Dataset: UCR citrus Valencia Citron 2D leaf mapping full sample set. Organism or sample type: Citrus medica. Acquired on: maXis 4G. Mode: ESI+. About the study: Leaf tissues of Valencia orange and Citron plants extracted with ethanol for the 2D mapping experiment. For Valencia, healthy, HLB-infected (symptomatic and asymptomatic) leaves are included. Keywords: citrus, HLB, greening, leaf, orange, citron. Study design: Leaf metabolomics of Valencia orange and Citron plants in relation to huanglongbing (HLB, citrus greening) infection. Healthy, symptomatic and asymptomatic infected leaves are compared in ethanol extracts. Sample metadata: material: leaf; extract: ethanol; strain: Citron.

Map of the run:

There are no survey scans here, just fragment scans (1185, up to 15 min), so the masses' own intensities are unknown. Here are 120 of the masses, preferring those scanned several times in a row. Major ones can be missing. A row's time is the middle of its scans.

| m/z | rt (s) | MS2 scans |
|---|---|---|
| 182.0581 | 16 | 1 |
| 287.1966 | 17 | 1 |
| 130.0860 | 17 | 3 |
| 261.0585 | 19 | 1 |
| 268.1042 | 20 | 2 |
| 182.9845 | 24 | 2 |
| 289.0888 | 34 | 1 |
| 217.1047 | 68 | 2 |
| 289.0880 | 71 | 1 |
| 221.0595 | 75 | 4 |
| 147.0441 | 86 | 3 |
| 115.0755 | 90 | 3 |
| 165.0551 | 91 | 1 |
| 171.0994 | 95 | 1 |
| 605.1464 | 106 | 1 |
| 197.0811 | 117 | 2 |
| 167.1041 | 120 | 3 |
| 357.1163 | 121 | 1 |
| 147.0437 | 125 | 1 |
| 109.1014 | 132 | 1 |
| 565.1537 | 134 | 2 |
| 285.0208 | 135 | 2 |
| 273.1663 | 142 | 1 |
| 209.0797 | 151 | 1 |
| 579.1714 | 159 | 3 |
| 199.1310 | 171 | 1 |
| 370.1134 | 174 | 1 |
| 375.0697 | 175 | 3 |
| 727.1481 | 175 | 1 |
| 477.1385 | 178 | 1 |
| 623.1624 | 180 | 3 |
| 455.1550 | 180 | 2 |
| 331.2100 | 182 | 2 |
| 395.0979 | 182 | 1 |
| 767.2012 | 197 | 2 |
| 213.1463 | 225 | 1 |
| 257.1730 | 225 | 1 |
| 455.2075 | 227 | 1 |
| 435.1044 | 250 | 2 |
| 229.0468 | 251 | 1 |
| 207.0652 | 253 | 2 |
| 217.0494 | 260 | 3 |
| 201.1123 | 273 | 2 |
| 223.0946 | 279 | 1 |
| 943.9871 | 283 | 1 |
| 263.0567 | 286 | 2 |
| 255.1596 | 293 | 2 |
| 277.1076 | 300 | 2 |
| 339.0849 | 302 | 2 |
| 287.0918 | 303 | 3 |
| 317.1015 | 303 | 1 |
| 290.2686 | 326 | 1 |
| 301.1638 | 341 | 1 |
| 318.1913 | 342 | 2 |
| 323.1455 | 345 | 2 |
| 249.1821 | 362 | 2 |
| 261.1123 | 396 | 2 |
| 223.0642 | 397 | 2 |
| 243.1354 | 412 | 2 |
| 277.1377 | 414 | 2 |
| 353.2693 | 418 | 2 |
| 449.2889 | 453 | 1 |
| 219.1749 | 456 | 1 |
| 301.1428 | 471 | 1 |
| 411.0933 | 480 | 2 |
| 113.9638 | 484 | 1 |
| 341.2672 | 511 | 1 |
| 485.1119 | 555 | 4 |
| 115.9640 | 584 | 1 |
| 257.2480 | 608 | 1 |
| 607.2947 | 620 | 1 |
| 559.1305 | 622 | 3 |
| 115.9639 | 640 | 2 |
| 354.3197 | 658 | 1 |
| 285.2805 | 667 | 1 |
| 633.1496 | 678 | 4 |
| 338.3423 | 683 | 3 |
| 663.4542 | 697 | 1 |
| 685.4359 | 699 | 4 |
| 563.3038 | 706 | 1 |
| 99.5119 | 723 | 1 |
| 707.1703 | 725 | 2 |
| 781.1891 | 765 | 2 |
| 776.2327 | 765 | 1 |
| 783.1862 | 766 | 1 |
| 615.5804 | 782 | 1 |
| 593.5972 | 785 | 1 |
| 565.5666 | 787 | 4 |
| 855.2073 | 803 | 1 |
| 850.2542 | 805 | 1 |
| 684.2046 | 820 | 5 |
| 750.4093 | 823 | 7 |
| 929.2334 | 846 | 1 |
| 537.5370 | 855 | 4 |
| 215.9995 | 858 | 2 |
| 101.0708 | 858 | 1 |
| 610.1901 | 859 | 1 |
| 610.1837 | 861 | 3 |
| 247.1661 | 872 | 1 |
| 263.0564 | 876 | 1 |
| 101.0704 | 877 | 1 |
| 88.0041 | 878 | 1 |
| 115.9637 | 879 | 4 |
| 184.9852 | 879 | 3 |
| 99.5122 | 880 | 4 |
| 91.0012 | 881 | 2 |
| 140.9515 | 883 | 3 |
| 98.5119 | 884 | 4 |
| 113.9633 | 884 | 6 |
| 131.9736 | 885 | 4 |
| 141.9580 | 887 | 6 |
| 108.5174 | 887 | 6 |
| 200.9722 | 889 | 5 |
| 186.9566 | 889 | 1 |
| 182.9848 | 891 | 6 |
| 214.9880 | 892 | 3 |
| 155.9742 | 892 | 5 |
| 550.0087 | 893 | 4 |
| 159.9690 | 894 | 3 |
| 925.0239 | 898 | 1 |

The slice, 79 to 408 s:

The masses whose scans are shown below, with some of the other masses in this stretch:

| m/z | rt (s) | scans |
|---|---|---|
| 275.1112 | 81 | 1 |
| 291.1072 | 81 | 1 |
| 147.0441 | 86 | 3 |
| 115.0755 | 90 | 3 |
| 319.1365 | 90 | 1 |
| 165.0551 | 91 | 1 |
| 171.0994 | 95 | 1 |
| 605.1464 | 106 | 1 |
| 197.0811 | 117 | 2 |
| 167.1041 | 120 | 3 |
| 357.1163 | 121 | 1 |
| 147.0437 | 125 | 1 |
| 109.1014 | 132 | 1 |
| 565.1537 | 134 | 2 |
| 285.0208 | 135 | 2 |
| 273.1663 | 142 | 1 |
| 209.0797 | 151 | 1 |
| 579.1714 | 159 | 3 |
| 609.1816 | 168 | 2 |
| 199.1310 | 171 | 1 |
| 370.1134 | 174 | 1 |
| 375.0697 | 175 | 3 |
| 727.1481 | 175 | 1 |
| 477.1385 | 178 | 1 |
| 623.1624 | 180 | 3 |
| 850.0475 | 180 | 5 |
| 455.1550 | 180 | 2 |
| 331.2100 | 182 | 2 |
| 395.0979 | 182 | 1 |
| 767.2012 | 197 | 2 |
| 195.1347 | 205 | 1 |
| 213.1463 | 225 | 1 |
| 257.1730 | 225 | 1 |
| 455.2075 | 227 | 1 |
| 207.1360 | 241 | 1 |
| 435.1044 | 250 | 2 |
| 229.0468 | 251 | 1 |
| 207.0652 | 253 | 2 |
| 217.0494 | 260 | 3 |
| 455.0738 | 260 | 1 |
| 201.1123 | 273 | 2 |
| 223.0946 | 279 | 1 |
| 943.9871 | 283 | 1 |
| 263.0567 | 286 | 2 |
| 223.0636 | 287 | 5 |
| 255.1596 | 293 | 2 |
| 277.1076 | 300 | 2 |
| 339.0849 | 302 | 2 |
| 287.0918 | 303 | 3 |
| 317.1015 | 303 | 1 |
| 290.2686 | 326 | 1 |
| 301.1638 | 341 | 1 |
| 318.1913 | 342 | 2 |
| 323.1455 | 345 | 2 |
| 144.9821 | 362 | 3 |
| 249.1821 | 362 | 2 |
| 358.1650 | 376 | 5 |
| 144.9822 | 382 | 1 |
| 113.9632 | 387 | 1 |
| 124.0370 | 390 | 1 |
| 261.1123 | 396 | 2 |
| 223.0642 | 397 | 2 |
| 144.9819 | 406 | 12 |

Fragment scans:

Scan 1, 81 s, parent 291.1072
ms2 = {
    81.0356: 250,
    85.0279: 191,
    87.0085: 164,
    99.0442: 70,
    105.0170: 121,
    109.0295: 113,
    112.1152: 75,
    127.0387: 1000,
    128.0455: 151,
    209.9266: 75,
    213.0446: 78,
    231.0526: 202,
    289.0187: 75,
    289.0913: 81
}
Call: The ion is C12H19O8+.
Annotated peaks: 127.0387 = C6H7O3+ | 105.0170 = C3H5O4+ | 99.0442 = C5H7O2+ | 87.0085 = C3H3O3+ | 85.0279 = C4H5O2+
Possible structures for C12H20O9 [M+H-H2O]+ (probability): CC(C)OC1OC(COC(=O)CC(=O)O)C(O)C(O)C1O (in silico), p=0.18 | other, p=0.82

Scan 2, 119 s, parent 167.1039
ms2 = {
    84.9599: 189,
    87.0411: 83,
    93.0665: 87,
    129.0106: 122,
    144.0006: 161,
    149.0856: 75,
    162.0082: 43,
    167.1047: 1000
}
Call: Ion formula probably C8H16NaO2+. A better scan would help confirm this.

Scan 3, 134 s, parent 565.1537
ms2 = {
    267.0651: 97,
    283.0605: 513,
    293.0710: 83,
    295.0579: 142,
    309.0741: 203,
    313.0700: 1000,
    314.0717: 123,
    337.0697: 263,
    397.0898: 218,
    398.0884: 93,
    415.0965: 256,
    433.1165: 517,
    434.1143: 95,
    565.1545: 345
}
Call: C26H29O14+; most likely C26H28O14 as [M+H]+. No structure assigned.
Annotated peaks: 565.1545 = C26H29O14+ precursor | 397.0898 = C21H17O8+ | 337.0697 = C19H13O6+ | 313.0700 = C17H13O6+ | 309.0741 = C18H13O5+ | 295.0579 = C17H11O5+ | 293.0710 = C7H17O12+ | 283.0605 = C16H11O5+ | 267.0651 = C16H11O4+
Possible structures for C26H28O14 [M+H]+ (probability): Isovitexin 2''-O-arabinoside, O=c1cc(-c2ccc(O)cc2)oc2cc(O)c(C3OC(CO)C(O)C(O)C3OC3OCC(O)C(O)C3O)c(O)c12, p=0.10 | O=c1cc(-c2ccc(O)cc2)oc2c(C3OC(CO)C(O)C(O)C3OC3OCC(O)C(O)C3O)c(O)cc(O)c12, p=0.06 | O=c1cc(-c2ccc(O)cc2)oc2c(C3OC(CO)C(O)C(O)C3OC3OC(CO)C(O)C3O)c(O)cc(O)c12, p=0.04 | other, p=0.80

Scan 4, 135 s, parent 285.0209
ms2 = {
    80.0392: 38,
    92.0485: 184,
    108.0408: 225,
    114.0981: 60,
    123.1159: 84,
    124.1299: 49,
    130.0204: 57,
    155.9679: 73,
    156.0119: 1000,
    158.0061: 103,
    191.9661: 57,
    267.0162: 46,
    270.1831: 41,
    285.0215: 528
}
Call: [M+H]+ of C10H9ClN4O2S, probably Sulfachloropyridazine, Nc1ccc(S(=O)(=O)Nc2ccc(Cl)nn2)cc1.
Annotated peaks: 285.0215 = C10H10ClN4O2S+ precursor | 156.0119 = C6H6NO2S+ from *S(=O)(=O)c1ccc(N)cc1 | 92.0485 = C6H6N+ from *c1ccc(N)cc1
Possible structures for C10H9ClN4O2S [M+H]+ (probability): Sulfachloropyridazine, Nc1ccc(S(=O)(=O)Nc2ccc(Cl)nn2)cc1, p=0.88 | Sulfaclozine, Nc1ccc(S(=O)(=O)Nc2cncc(Cl)n2)cc1, p=0.04 | other, p=0.08

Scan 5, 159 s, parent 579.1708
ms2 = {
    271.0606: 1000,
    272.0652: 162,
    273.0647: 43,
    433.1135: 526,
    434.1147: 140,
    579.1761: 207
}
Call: [M+H]+ of C27H30O14; a weak lead is Isorhoifolin, CC1OC(OCC2OC(Oc3cc(O)c4c(=O)cc(-c5ccc(O)cc5)oc4c3)C(O)C(O)C2O)C(O)C(O)C1O or something close to it.
Annotated peaks: 433.1135 = C21H21O10+ | 271.0606 = C15H11O5+

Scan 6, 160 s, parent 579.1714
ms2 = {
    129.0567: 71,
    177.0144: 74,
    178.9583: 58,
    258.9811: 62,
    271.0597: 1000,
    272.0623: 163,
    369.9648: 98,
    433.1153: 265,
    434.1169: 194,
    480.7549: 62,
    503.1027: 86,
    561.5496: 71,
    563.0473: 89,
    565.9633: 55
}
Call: [M+H]+ of C27H30O14; a weak lead is Rhoifolin, CC1OC(OC2C(Oc3cc(O)c4c(=O)cc(-c5ccc(O)cc5)oc4c3)OC(CO)C(O)C2O)C(O)C(O)C1O or something close to it. A better scan would help confirm this.
Annotated peaks: 433.1153 = C21H21O10+ | 271.0597 = C15H11O5+
Possible structures for C27H30O14 [M+H]+ (probability): Rhoifolin, CC1OC(OC2C(Oc3cc(O)c4c(=O)cc(-c5ccc(O)cc5)oc4c3)OC(CO)C(O)C2O)C(O)C(O)C1O, p=0.08 | Isorhoifolin, CC1OC(OCC2OC(Oc3cc(O)c4c(=O)cc(-c5ccc(O)cc5)oc4c3)C(O)C(O)C2O)C(O)C(O)C1O, p=0.03 | CC1OC(OC2C(Oc3c(O)cc4oc(-c5ccccc5)cc(=O)c4c3O)OC(CO)C(O)C2O)C(O)C(O)C1O, p=0.03 | other, p=0.86

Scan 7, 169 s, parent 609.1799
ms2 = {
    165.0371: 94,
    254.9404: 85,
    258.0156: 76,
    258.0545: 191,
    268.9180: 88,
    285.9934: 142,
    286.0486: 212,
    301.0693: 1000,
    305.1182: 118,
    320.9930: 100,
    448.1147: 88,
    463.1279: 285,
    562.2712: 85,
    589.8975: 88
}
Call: The ion is C28H33O15+.
Annotated peaks: 305.1182 = C20H17O3+ | 301.0693 = C16H13O6+

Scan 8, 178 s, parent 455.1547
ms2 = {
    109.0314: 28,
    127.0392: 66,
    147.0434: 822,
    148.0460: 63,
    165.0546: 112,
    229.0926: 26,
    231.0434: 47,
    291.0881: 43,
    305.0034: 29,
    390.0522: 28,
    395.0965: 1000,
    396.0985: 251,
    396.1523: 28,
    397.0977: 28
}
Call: C21H27O11+; most likely C21H26O11 as [M+H]+. No structure assigned. Class: Cinnamic acids and derivatives.
Annotated peaks: 395.0965 = C18H19O10+ (loss of C3H8O) | 165.0546 = C9H9O3+ | 147.0434 = C9H7O2+ | 127.0392 = C6H7O3+

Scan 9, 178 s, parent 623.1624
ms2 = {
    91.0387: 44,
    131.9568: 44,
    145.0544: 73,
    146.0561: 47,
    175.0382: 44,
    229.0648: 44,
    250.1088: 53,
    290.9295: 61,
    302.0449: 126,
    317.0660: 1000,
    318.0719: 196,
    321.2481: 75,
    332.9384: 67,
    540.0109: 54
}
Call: C28H31O16+; most likely C28H30O16 as [M+H]+. No structure assigned. Class: Flavonoids.
Annotated peaks: 317.0660 = C16H13O7+ | 229.0648 = C17H9O+ | 175.0382 = C10H7O3+ | 91.0387 = C3H7O3+

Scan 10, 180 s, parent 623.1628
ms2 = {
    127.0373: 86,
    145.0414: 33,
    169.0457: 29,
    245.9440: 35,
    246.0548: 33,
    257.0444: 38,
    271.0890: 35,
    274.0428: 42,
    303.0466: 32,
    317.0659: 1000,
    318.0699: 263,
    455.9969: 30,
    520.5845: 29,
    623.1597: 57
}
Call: [M+H]+ of C28H30O16; a weak lead is COc1cc(-c2oc3cc(O)cc(O)c3c(=O)c2OC2OC(COC(=O)CC(C)(O)CC(=O)O)C(O)C(O)C2O)ccc1O or something close to it.
Annotated peaks: 623.1597 = C28H31O16+ precursor | 317.0659 = C16H13O7+ | 127.0373 = C6H7O3+
Possible structures for C28H30O16 [M+H]+ (probability): COc1cc(-c2oc3cc(O)cc(O)c3c(=O)c2OC2OC(COC(=O)CC(C)(O)CC(=O)O)C(O)C(O)C2O)ccc1O, p=0.18 | other, p=0.82

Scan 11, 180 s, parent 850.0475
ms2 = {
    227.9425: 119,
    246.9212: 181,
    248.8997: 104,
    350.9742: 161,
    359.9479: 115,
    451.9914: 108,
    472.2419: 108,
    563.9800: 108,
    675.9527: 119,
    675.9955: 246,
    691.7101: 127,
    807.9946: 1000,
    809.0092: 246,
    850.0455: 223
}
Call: Precursor loses C3H6 to 807.9946. No formula scored well. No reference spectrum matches.

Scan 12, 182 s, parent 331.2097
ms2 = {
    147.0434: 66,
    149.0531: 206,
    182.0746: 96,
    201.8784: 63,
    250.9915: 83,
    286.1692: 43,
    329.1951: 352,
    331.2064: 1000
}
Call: Ion formula probably C15H32NaO6+. Another ion of the same compound would help confirm this.

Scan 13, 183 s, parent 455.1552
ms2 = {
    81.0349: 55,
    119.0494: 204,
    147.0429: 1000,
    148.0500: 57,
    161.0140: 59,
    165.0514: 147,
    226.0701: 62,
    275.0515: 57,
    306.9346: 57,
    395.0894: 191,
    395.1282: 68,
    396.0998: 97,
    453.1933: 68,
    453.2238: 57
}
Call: Ion formula probably C21H27O11+.
Annotated peaks: 147.0429 = C9H7O2+ | 119.0494 = C8H7O+

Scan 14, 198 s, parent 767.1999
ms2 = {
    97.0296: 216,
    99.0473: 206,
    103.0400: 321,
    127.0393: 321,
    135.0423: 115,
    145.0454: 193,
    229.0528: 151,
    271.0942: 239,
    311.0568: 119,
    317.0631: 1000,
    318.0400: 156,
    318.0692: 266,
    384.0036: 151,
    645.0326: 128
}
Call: Ion formula probably C34H39O20+.
Annotated peaks: 317.0631 = C16H13O7+ | 271.0942 = C16H15O4+ | 229.0528 = C6H13O9+ | 135.0423 = C8H7O2+ | 127.0393 = C6H7O3+ | 103.0400 = C4H7O3+

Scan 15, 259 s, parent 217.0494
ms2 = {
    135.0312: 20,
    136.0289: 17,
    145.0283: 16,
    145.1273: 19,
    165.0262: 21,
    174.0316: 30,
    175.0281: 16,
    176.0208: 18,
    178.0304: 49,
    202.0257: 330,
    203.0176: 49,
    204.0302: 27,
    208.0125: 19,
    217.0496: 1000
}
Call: C12H9O4+; most likely C12H8O4 as [M+H]+. No structure assigned.
Annotated peaks: 217.0496 = C12H9O4+ precursor | 145.0283 = C9H5O2+ (loss of C3H4O2)
Possible structures for C12H8O4 [M+H]+ (probability): Bergapten, COc1c2ccoc2cc2oc(=O)ccc12, p=0.26 | 4-methoxyfuro[3,2-g]chromen-5-one, COc1c2ccoc2cc2occc(=O)c12, p=0.12 | 4-methoxyfuro[2,3-f]chromen-7-one, COc1cc2oc(=O)ccc2c2occc12, p=0.08 | Isobergaptene, COc1cc2occc2c2oc(=O)ccc12, p=0.05 | 4-methoxyfuro[2,3-g]isochromen-5-one, COc1c2ccoc2cc2ccoc(=O)c12, p=0.05 | other, p=0.44

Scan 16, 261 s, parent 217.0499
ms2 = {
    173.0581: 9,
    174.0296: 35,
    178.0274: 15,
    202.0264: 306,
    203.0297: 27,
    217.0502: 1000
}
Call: Likely Bergapten, COc1c2ccoc2cc2oc(=O)ccc12 or a close isomer (C12H8O4, [M+H]+).
Possible structures for C12H8O4 [M+H]+ (probability): Bergapten, COc1c2ccoc2cc2oc(=O)ccc12, p=0.46 | methoxsalen, COc1c2occc2cc2ccc(=O)oc12, p=0.06 | 4-methoxyfuro[2,3-f]chromen-7-one, COc1cc2oc(=O)ccc2c2occc12, p=0.06 | other, p=0.42

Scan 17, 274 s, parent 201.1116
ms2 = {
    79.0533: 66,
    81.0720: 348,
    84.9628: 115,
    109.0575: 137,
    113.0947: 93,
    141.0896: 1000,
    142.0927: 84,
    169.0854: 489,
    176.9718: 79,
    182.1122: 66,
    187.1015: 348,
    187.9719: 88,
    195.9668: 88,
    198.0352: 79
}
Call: C10H17O4+; most likely C10H16O4 as [M+H]+. No structure assigned.
Annotated peaks: 169.0854 = C9H13O3+ (loss of CH4O) | 141.0896 = C8H13O2+ (loss of C2H4O2) | 113.0947 = C7H13O+ (loss of C3H4O3) | 79.0533 = C6H7+
Possible structures for C10H16O4 [M+H]+ (probability): dimethyl cyclohexanedicarboxylate, COC(=O)C1CCC(C(=O)OC)CC1, p=0.19 | dimethyl (1R,2R)-cyclohexane-1,2-dicarboxylate, COC(=O)C1CCCCC1C(=O)OC, p=0.04 | other, p=0.77

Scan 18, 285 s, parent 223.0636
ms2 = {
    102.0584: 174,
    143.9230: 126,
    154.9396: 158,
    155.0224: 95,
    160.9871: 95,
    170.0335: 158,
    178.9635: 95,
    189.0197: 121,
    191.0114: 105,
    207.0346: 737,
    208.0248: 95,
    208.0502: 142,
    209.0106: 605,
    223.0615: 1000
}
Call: Reads as siloxane background ion. A better scan would help confirm this.

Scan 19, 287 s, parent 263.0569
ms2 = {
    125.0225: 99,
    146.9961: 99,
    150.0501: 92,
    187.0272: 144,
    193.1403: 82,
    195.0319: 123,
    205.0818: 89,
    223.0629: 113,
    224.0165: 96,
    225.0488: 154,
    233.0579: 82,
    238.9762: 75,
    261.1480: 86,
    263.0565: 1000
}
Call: Reads as siloxane background ion. A better scan would help confirm this.

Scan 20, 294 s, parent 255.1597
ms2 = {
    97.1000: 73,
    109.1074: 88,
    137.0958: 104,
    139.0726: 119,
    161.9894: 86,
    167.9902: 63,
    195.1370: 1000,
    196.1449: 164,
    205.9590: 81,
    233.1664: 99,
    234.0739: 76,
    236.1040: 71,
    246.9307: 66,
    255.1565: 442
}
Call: Ion formula probably C14H23O4+.
Annotated peaks: 255.1565 = C14H23O4+ precursor | 195.1370 = C12H19O2+ (loss of C2H4O2) | 137.0958 = C9H13O+ | 97.1000 = C7H13+
Possible structures for C14H22O4 [M+H]+ (probability): (6-heptyl-5-oxo-2H-pyran-2-yl) acetate, CCCCCCCC1OC(OC(C)=O)C=CC1=O, p=0.14 | methyl 2,3,5-triethyl-4,6-dioxocyclohexane-1-carboxylate, CCC1C(=O)C(CC)C(CC)C(C(=O)OC)C1=O, p=0.05 | other, p=0.81

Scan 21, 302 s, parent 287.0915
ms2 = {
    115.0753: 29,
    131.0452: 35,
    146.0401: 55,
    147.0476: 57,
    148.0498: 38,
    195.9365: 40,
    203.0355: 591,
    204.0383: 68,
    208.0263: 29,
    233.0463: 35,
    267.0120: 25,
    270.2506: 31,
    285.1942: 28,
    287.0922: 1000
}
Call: C16H15O5+; most likely C16H14O5 as [M+H]+. No structure assigned.

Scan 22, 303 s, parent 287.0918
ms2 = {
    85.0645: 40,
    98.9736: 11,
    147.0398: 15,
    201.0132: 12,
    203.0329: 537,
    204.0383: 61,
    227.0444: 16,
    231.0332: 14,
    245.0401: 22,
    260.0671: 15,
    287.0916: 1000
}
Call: C16H15O5+; most likely C16H14O5 as [M+H]+. No structure assigned.
Annotated peaks: 287.0916 = C16H15O5+ precursor | 203.0329 = C11H7O4+ (loss of C5H8O) | 85.0645 = C5H9O+

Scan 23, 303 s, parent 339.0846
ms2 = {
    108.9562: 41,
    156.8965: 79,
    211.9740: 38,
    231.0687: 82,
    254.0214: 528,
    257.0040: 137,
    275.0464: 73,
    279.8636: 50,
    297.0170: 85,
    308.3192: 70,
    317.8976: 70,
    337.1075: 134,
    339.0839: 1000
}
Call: C17H16NaO6+; most likely C17H16O6 as [M+Na]+. No structure assigned.

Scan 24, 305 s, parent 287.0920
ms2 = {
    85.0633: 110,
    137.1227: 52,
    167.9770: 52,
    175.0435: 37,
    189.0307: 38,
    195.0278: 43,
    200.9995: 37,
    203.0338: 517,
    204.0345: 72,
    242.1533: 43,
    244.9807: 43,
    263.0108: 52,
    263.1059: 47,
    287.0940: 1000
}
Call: No formula scored well. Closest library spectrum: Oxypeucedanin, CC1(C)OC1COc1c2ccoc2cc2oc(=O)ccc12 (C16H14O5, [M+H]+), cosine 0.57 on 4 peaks; too weak to name it.

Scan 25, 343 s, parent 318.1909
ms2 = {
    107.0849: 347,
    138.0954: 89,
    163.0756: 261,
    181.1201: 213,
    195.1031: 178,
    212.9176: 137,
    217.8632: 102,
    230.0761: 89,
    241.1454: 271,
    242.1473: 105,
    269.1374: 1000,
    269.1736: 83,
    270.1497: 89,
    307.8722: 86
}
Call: C15H28NO6+; most likely C15H24O6 as [M+NH4]+. No structure assigned. A better scan would help confirm this.
Annotated peaks: 269.1374 = C14H21O5+ | 163.0756 = C10H11O2+ | 107.0849 = C8H11+

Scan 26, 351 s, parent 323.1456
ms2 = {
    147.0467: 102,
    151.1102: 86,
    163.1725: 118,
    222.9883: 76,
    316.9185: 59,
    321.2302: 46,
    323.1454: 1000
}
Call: Elutes with scan 25, and the two masses fit one molecule, C15H24O6, as [M+NH4]+ there and [M+Na]+ here. That would make the ion C15H24NaO6+.

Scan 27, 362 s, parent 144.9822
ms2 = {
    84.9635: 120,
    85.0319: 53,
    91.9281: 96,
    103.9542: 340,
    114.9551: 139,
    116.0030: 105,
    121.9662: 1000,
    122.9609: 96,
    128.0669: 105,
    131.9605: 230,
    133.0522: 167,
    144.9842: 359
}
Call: Reads as inorganic or metal-containing ion.

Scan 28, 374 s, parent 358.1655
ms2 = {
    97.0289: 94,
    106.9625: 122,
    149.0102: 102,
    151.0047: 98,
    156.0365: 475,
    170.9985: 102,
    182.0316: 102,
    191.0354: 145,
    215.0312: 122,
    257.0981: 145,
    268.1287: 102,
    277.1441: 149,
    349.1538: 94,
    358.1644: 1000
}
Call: No formula scored well. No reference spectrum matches.

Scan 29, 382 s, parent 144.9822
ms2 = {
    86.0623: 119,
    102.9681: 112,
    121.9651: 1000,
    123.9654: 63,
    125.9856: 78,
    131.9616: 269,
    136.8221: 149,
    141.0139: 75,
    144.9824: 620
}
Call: Ion formula probably C5H2N2NaS+. A better scan would help confirm this. Much of the strong signal is not assigned to this ion.

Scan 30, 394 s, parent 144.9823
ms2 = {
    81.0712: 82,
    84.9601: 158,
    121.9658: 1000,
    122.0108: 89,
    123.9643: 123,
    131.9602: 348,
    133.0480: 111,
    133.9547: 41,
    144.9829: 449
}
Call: Reads as inorganic or metal-containing ion.

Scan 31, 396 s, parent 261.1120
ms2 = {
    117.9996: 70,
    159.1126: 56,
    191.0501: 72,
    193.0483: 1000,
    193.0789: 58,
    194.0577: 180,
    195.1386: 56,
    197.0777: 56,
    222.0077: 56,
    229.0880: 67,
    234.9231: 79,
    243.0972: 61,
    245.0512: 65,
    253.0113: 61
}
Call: C15H17O4+; most likely C15H16O4 as [M+H]+. No structure assigned.
Annotated peaks: 193.0483 = C10H9O4+ (loss of C5H8)

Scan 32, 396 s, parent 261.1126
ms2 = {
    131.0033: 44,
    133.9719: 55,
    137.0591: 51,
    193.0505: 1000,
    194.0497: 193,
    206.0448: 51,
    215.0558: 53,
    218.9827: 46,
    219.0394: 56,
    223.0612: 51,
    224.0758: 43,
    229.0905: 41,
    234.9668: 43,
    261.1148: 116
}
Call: C15H17O4+; most likely C15H16O4 as [M+H]+. No structure assigned. A better scan would help confirm this.
Annotated peaks: 193.0505 = C10H9O4+ (loss of C5H8) | 137.0591 = C8H9O2+

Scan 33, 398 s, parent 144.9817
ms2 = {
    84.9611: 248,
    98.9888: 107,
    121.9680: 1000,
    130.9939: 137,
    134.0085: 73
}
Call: Ion formula probably C2H7ClO3P+. Much of the strong signal is not assigned to this ion.

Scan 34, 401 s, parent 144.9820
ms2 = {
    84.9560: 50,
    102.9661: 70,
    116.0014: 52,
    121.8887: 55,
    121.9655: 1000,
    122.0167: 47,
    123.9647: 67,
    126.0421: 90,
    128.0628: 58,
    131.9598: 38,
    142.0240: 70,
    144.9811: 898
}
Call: Reads as inorganic or metal-containing ion.

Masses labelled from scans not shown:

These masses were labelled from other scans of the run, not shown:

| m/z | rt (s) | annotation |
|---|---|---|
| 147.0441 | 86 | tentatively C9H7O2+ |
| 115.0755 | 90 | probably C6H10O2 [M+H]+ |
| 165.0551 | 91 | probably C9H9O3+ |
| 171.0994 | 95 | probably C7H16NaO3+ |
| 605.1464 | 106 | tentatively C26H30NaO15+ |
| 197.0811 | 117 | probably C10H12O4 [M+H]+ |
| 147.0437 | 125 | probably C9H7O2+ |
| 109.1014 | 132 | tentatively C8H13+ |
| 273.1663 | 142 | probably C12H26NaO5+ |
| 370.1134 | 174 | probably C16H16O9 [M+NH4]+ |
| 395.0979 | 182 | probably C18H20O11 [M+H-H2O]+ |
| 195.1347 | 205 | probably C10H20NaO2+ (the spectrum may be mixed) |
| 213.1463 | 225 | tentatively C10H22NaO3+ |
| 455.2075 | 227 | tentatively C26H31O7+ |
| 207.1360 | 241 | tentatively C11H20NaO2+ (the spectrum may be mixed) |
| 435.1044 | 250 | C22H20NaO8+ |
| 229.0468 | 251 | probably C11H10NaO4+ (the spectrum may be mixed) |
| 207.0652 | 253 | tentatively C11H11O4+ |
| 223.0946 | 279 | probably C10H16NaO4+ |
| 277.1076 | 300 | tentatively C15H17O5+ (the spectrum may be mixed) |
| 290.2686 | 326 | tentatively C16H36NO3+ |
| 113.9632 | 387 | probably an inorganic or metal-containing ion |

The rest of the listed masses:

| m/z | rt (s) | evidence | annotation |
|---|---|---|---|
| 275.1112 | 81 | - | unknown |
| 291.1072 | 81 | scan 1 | C12H19O8+ |
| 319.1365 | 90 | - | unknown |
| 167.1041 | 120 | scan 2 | tentatively C8H16NaO2+ |
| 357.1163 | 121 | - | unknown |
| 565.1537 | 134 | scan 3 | probably C26H28O14 [M+H]+ |
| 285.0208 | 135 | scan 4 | likely Sulfachloropyridazine, C10H9ClN4O2S [M+H]+, often an added standard |
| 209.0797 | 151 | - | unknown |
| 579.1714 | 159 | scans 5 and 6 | tentatively Isorhoifolin or an isomer, C27H30O14 [M+H]+ |
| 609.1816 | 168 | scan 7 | C28H33O15+ |
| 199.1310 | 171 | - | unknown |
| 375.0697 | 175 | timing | probably [M+Na]+ of the molecule that gives 370.1134 (C16H16O9) |
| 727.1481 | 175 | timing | probably [2M+Na]+ of the molecule that gives 370.1134 (C16H16O9) |
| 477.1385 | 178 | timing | probably [M+Na]+ of the molecule that gives 455.1550 (C21H26O11) |
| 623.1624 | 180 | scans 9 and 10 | tentatively COc1cc(-c2oc3cc(O)cc(O)c3c(=O)c2OC2OC(COC(=O)CC(C)(O)CC(=O)O)C(O)C(O)C2O)ccc1O or an isomer, C28H30O16 [M+H]+ |
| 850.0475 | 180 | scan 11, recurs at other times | unknown (perhaps background, or a peak's tail) |
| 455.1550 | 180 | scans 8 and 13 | probably C21H26O11 [M+H]+ |
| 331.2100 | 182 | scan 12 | tentatively C15H32NaO6+ |
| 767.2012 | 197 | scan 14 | tentatively C34H39O20+ |
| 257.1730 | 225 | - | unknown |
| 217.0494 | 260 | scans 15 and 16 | likely Bergapten or an isomer, C12H8O4 [M+H]+ |
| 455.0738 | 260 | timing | probably [2M+Na]+ of the molecule that gives 217.0494 (likely Bergapten or an isomer) |
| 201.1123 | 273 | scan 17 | probably C10H16O4 [M+H]+ |
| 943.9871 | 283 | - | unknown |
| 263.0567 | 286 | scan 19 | probably a siloxane background ion |
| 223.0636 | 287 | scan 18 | probably a siloxane background ion |
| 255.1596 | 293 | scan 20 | tentatively C14H23O4+ |
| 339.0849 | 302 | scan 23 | probably C17H16O6 [M+Na]+ |
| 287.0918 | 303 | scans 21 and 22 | probably C16H14O5 [M+H]+ |
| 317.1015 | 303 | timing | probably [M+H]+ of the molecule that gives 339.0849 (C17H16O6) |
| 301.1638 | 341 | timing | probably [M+H]+ of the molecule that gives 318.1913 (C15H24O6) |
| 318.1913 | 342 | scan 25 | probably C15H24O6 [M+NH4]+ |
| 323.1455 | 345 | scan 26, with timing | probably [M+Na]+ of the molecule that gives 318.1913 (C15H24O6) |
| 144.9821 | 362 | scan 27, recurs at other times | probably an inorganic or metal-containing ion (perhaps background, or a peak's tail) |
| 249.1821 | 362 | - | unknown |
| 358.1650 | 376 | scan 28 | unknown |
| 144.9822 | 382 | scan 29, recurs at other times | tentatively C5H2N2NaS+ (the spectrum may be mixed) (perhaps background, or a peak's tail) |
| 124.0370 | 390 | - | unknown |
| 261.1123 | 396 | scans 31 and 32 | probably C15H16O4 [M+H]+ |
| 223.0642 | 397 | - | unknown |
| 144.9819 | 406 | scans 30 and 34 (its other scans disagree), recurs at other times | probably an inorganic or metal-containing ion (perhaps background, or a peak's tail) |

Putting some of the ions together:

- At 174 s, 3 masses probably come from one molecule, C16H16O9: 370.1134 [M+NH4]+, 375.0697 [M+Na]+ and 727.1481 [2M+Na]+.
- At 180 s, 2 masses probably come from one molecule, C21H26O11: 455.1550 [M+H]+ and 477.1385 [M+Na]+.
- At 260 s, 2 masses probably come from one molecule, likely Bergapten or an isomer (C12H8O4): 217.0494 [M+H]+ and 455.0738 [2M+Na]+.
- At 302 s, 2 masses probably come from one molecule, C17H16O6: 339.0849 [M+Na]+ and 317.1015 [M+H]+.
- At 342 s, 3 masses probably come from one molecule, C15H24O6: 318.1913 [M+NH4]+, 301.1638 [M+H]+ and 323.1455 [M+Na]+.